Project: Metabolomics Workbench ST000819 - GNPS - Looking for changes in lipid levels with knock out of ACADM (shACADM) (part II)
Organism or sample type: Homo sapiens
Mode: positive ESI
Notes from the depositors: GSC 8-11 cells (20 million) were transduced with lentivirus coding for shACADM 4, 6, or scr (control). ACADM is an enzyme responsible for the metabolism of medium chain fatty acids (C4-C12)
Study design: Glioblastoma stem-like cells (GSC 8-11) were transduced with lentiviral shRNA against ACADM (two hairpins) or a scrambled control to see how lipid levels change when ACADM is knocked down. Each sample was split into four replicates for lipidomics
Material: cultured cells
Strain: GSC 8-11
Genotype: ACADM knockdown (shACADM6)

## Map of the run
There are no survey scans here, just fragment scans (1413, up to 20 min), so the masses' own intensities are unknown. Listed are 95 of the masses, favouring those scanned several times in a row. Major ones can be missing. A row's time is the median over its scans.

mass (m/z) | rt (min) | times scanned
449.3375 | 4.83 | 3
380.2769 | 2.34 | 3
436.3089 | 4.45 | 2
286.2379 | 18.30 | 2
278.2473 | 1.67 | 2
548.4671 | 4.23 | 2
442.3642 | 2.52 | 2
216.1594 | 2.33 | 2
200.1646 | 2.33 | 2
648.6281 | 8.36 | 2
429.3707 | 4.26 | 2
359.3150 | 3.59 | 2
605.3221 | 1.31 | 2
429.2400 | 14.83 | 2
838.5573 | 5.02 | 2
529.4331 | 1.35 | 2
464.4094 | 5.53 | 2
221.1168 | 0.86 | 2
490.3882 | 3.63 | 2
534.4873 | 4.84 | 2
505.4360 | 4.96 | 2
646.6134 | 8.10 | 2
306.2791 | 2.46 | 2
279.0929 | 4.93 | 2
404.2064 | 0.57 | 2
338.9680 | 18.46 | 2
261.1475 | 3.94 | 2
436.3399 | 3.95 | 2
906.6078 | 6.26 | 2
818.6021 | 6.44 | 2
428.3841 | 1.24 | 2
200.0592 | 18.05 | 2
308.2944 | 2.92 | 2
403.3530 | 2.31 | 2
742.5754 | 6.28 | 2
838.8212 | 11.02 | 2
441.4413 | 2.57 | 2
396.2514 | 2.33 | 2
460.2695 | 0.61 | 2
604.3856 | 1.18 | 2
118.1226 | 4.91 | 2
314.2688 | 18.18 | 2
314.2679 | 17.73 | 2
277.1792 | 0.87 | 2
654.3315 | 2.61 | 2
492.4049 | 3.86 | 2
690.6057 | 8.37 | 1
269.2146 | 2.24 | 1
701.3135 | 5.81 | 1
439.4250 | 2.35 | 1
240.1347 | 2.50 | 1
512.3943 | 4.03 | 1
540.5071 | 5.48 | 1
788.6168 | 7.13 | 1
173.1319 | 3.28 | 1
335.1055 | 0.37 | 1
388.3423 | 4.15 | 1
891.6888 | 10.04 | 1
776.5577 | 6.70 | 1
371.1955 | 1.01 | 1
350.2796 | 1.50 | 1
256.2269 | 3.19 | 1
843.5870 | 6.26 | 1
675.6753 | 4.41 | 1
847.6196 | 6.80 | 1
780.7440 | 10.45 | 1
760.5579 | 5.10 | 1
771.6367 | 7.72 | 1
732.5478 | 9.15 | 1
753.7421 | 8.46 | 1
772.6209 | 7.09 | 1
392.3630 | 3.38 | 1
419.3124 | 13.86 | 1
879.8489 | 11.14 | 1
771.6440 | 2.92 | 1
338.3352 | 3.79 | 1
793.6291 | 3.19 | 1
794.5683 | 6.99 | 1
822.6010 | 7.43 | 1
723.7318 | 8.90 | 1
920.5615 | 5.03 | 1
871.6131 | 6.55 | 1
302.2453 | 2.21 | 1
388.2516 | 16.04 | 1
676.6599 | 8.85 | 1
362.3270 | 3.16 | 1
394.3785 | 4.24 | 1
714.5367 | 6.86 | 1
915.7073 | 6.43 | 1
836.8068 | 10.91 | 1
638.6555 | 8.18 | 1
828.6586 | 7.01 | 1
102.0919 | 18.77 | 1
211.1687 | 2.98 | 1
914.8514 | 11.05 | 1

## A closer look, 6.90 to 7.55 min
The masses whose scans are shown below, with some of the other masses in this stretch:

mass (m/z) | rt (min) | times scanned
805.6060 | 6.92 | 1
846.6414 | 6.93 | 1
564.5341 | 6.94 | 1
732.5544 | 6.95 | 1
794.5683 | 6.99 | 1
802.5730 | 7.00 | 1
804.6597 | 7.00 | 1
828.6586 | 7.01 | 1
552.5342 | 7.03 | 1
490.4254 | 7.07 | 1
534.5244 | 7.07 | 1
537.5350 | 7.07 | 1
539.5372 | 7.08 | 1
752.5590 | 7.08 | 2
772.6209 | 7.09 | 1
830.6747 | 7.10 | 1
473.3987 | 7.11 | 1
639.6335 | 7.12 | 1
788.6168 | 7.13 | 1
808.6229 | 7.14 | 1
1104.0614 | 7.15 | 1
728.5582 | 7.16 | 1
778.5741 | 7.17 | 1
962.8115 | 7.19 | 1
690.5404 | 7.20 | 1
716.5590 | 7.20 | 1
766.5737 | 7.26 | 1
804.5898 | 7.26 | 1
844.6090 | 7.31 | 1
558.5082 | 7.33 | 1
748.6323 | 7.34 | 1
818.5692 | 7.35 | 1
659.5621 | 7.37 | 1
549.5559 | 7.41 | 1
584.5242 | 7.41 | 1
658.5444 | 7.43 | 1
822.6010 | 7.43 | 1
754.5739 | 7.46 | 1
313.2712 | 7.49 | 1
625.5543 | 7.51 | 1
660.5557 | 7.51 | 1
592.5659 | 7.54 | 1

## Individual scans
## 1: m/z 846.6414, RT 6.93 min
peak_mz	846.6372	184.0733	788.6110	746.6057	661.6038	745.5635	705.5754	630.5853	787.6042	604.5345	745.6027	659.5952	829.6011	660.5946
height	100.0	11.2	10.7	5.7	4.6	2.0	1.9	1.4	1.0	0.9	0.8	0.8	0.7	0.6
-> [M+H]+ of PC O-42:7, C50H88NO7P (rule-based lipid annotation). Only the total of carbons and double bonds is known.
Peak formulas, by exact mass:
- 184.0733: C5H15NO4P+
- 630.5853: C41H76NO3+
- 659.5952: C43H79O4+
- 660.5946: C42H78NO4+
- 787.6042: C48H84O6P+
- 788.6110: C48H85O6P+•
- 846.6372: C50H89NO7P+ precursor

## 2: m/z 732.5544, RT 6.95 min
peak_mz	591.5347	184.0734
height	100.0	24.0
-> The ion is C40H79NO8P+. (p = 0.98). Class: Glycerophospholipids.
Peak formulas, by exact mass:
- 184.0734: C5H15NO4P+
- 591.5347: C38H71O4+

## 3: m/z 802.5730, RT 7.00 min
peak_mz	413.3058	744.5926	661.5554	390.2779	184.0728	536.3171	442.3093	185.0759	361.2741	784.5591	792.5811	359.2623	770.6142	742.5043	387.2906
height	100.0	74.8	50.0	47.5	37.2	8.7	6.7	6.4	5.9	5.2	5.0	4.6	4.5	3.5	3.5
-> The ion is C47H81NO7P+. (p = 0.98). Class: Glycerophospholipids.
Peak formulas, by exact mass:
- 184.0728: C5H15NO4P+
- 361.2741: C23H37O3+
- 413.3058: C27H41O3+
- 442.3093: C24H45NO4P+
- 661.5554: C45H73O3+

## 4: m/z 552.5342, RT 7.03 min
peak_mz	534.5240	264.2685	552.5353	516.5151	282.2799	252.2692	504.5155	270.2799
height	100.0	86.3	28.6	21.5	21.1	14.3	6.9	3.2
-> Level 3: Cer 18:1;O2/17:0 | C35H69NO3 | [M+H]+.
Peak formulas, by exact mass:
- 252.2692: C17H34N+
- 264.2685: C18H34N+
- 282.2799: C18H36NO+
- 504.5155: C34H66NO+
- 516.5151: C35H66NO+
- 534.5240: C35H68NO2+
- 552.5353: C35H70NO3+ precursor

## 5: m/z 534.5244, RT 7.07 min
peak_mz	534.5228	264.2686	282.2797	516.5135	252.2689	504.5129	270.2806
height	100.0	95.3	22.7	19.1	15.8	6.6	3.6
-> Appears at about the same time as scan 4, and together they fit one molecule, C35H69NO3, as [M+H]+ there and [M+H-H2O]+ here. So this ion is probably C35H68NO2+.
Peak formulas, by exact mass:
- 252.2689: C17H34N+
- 264.2686: C18H34N+
- 282.2797: C18H36NO+
- 504.5129: C34H66NO+
- 516.5135: C35H66NO+
- 534.5228: C35H68NO2+ precursor

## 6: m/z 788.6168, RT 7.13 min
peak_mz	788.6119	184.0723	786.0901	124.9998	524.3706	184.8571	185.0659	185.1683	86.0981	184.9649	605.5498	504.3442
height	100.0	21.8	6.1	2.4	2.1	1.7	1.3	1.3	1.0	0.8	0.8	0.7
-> Level 3: PC 36:1 | C44H86NO8P | [M+H]+.
Peak formulas, by exact mass:
- 124.9998: C2H6O4P+
- 184.0723: C5H15NO4P+
- 524.3706: C26H55NO7P+
- 788.6119: C44H87NO8P+ precursor

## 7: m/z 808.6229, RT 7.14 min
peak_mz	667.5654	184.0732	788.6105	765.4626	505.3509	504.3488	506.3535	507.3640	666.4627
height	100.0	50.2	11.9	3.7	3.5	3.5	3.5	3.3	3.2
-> Precursor ion composition C47H87NO7P+; no structure assigned.
Peak formulas, by exact mass:
- 184.0732: C5H15NO4P+

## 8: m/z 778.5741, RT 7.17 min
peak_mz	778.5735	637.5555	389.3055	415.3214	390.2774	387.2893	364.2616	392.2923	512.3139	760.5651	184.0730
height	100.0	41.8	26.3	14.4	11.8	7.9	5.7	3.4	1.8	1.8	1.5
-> C45H81NO7P+; most likely C45H80NO7P as [M+H]+. No structure assigned. (p = 0.97). Class: Glycerophospholipids.
Peak formulas, by exact mass:
- 387.2893: C25H39O3+
- 389.3055: C25H41O3+
- 392.2923: C20H43NO4P+
- 415.3214: C27H43O3+
- 512.3139: C27H47NO6P+
- 637.5555: C43H73O3+
- 760.5651: C45H79NO6P+
- 778.5735: C45H81NO7P+ precursor

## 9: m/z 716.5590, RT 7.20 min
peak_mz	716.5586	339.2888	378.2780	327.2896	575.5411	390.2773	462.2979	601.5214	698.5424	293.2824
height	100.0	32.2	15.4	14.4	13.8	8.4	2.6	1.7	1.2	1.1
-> C40H79NO7P+; most likely C40H78NO7P as [M+H]+. No structure assigned. (p = 0.95). Class: Glycerophospholipids.
Peak formulas, by exact mass:
- 327.2896: C20H39O3+
- 339.2888: C21H39O3+
- 462.2979: C23H45NO6P+
- 575.5411: C38H71O3+
- 601.5214: C39H69O4+
- 716.5586: C40H79NO7P+ precursor

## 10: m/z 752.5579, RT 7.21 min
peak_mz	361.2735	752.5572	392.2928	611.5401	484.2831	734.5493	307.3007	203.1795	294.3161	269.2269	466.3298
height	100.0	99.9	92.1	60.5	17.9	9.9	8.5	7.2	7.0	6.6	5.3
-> Lipid PE O-38:5 (C43H78NO7P, [M+H]+); chains and positions are not fixed. (p = 0.99).
Peak formulas, by exact mass:
- 203.1795: C15H23+
- 269.2269: C20H29+
- 294.3161: C20H40N+
- 307.3007: C21H39O+
- 361.2735: C23H37O3+
- 466.3298: C23H49NO6P+
- 484.2831: C25H43NO6P+
- 611.5401: C41H71O3+
- 734.5493: C43H77NO6P+
- 752.5572: C43H79NO7P+ precursor

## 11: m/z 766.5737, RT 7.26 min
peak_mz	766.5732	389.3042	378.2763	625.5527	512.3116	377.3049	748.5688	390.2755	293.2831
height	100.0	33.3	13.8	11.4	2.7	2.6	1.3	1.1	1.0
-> The ion is C44H81NO7P+. (p = 0.99). Class: Glycerophospholipids.
Peak formulas, by exact mass:
- 377.3049: C24H41O3+
- 378.2763: C19H41NO4P+
- 389.3042: C25H41O3+
- 512.3116: C27H47NO6P+
- 625.5527: C42H73O3+
- 748.5688: C44H79NO6P+
- 766.5732: C44H81NO7P+ precursor

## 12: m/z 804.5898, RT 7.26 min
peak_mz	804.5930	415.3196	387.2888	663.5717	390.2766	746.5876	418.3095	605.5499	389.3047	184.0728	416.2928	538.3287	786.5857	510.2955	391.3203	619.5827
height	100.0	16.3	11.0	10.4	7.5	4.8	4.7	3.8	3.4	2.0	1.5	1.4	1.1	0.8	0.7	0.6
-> The ion is C47H83NO7P+. (p = 0.97). Class: Glycerophospholipids.
Peak formulas, by exact mass:
- 184.0728: C5H15NO4P+
- 387.2888: C25H39O3+
- 389.3047: C25H41O3+
- 390.2766: C20H41NO4P+
- 391.3203: C25H43O3+
- 415.3196: C27H43O3+
- 510.2955: C27H45NO6P+
- 538.3287: C29H49NO6P+
- 605.5499: C39H73O4+
- 663.5717: C45H75O3+
- 746.5876: C45H81NO5P+
- 804.5930: C47H83NO7P+ precursor

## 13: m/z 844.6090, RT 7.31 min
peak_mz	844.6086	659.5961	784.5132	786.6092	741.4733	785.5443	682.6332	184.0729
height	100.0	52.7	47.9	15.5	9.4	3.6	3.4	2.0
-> phosphatidylserine; PS 40:2; C46H86NO10P; [M+H]+. Sum composition; the individual chains are not resolved.
Peak formulas, by exact mass:
- 659.5961: C43H79O4+
- 682.6332: C42H84NO5+
- 844.6086: C46H87NO10P+ precursor

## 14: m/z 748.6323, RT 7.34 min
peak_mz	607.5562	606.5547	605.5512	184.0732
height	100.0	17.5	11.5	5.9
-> Ranked ion formulas (unconfirmed): C41H87N3O6P+ 0.25.

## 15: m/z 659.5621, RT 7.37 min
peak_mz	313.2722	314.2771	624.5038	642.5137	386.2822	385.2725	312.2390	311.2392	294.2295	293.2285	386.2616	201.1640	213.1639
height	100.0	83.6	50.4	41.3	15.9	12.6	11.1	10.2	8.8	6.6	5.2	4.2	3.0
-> Tentative composition C42H75O5+.

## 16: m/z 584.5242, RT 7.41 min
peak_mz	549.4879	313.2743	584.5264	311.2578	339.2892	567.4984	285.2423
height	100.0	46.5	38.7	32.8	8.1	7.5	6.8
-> [M+NH4]+ of DG 16:0_16:1, C35H66O5 (rule-based lipid annotation). Double-bond positions are not determined.
Peak formulas, by exact mass:
- 285.2423: C17H33O3+
- 311.2578: C19H35O3+
- 313.2743: C19H37O3+
- 339.2892: C21H39O3+
- 549.4879: C35H65O4+
- 567.4984: C35H67O5+
- 584.5264: C35H70NO5+ precursor

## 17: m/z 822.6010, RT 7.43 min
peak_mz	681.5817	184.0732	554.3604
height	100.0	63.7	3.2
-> The ion is C47H85NO8P+. (p = 0.97). Class: Glycerophospholipids.
Peak formulas, by exact mass:
- 184.0732: C5H15NO4P+
- 681.5817: C45H77O4+

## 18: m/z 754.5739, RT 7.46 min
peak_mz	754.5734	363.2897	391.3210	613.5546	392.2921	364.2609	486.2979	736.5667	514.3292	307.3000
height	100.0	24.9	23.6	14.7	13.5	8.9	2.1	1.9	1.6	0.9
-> C43H81NO7P+; most likely C43H80NO7P as [M+H]+. No structure assigned. (p = 0.99). Class: Glycerophospholipids.
Peak formulas, by exact mass:
- 363.2897: C23H39O3+
- 364.2609: C18H39NO4P+
- 391.3210: C25H43O3+
- 392.2921: C20H43NO4P+
- 486.2979: C25H45NO6P+
- 514.3292: C27H49NO6P+
- 613.5546: C41H73O3+
- 736.5667: C43H79NO6P+
- 754.5734: C43H81NO7P+ precursor

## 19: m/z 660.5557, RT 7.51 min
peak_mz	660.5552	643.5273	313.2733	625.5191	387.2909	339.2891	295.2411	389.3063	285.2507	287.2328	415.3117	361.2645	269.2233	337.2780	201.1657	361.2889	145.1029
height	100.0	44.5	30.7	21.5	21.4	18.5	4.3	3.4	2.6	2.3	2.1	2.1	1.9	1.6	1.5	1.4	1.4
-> [M+NH4]+ of DG 38:5, C41H70O5 (rule-based lipid annotation).
Peak formulas, by exact mass:
- 295.2411: C22H31+
- 313.2733: C19H37O3+
- 339.2891: C21H39O3+
- 387.2909: C25H39O3+
- 389.3063: C25H41O3+
- 625.5191: C41H69O4+
- 643.5273: C41H71O5+
- 660.5552: C41H74NO5+ precursor

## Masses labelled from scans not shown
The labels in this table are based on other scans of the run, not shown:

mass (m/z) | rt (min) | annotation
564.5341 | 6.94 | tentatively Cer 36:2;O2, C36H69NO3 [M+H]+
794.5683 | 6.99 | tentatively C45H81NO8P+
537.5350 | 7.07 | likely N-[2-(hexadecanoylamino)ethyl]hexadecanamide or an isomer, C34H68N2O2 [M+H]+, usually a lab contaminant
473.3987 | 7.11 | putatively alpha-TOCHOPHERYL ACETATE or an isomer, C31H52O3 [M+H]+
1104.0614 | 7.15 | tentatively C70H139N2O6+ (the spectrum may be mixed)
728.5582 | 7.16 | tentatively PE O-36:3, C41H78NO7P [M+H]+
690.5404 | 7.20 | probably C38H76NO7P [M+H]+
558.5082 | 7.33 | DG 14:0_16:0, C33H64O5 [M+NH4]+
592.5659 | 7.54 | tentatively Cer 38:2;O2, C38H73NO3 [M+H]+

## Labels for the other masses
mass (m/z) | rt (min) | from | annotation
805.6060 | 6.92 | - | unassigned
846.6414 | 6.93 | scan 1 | PC O-42:7, C50H88NO7P [M+H]+
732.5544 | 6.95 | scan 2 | C40H79NO8P+
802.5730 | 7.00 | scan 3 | C47H81NO7P+
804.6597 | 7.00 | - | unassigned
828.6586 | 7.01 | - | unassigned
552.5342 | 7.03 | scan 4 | Cer 18:1;O2/17:0, C35H69NO3 [M+H]+
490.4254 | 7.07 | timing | probably [M+NH4]+ of the molecule that gives 473.3987 (putatively alpha-TOCHOPHERYL ACETATE or an isomer)
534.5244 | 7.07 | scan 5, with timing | probably [M+H-H2O]+ of the molecule that gives 552.5342 (Cer 18:1;O2/17:0)
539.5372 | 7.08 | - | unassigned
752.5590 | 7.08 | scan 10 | PE O-38:5, C43H78NO7P [M+H]+
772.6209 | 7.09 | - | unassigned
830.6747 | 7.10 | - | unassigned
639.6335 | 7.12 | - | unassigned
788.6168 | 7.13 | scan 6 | PC 36:1, C44H86NO8P [M+H]+
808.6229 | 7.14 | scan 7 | C47H87NO7P+
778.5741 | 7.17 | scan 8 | probably C45H80NO7P [M+H]+
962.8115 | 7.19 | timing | probably [2M+NH4]+ of the molecule that gives 473.3987 (putatively alpha-TOCHOPHERYL ACETATE or an isomer)
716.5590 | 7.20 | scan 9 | probably C40H78NO7P [M+H]+
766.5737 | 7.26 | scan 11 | C44H81NO7P+
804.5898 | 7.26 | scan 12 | C47H83NO7P+
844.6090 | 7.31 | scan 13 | PS 40:2, C46H86NO10P [M+H]+
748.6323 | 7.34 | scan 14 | unassigned
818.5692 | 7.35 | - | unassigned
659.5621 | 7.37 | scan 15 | tentatively C42H75O5+
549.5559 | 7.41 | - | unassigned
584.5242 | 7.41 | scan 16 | DG 16:0_16:1, C35H66O5 [M+NH4]+
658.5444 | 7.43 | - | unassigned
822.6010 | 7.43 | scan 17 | C47H85NO8P+
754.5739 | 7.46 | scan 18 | probably C43H80NO7P [M+H]+
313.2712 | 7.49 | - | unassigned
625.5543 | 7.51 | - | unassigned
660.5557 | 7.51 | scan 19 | DG 38:5, C41H70O5 [M+NH4]+

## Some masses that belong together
- At 7.03 min, 2 masses probably come from one molecule, Cer 18:1;O2/17:0 (C35H69NO3): 552.5342 [M+H]+ and 534.5244 [M+H-H2O]+.
- At 7.11 min, 3 masses probably come from one molecule, putatively alpha-TOCHOPHERYL ACETATE or an isomer (C31H52O3): 473.3987 [M+H]+, 490.4254 [M+NH4]+ and 962.8115 [2M+NH4]+.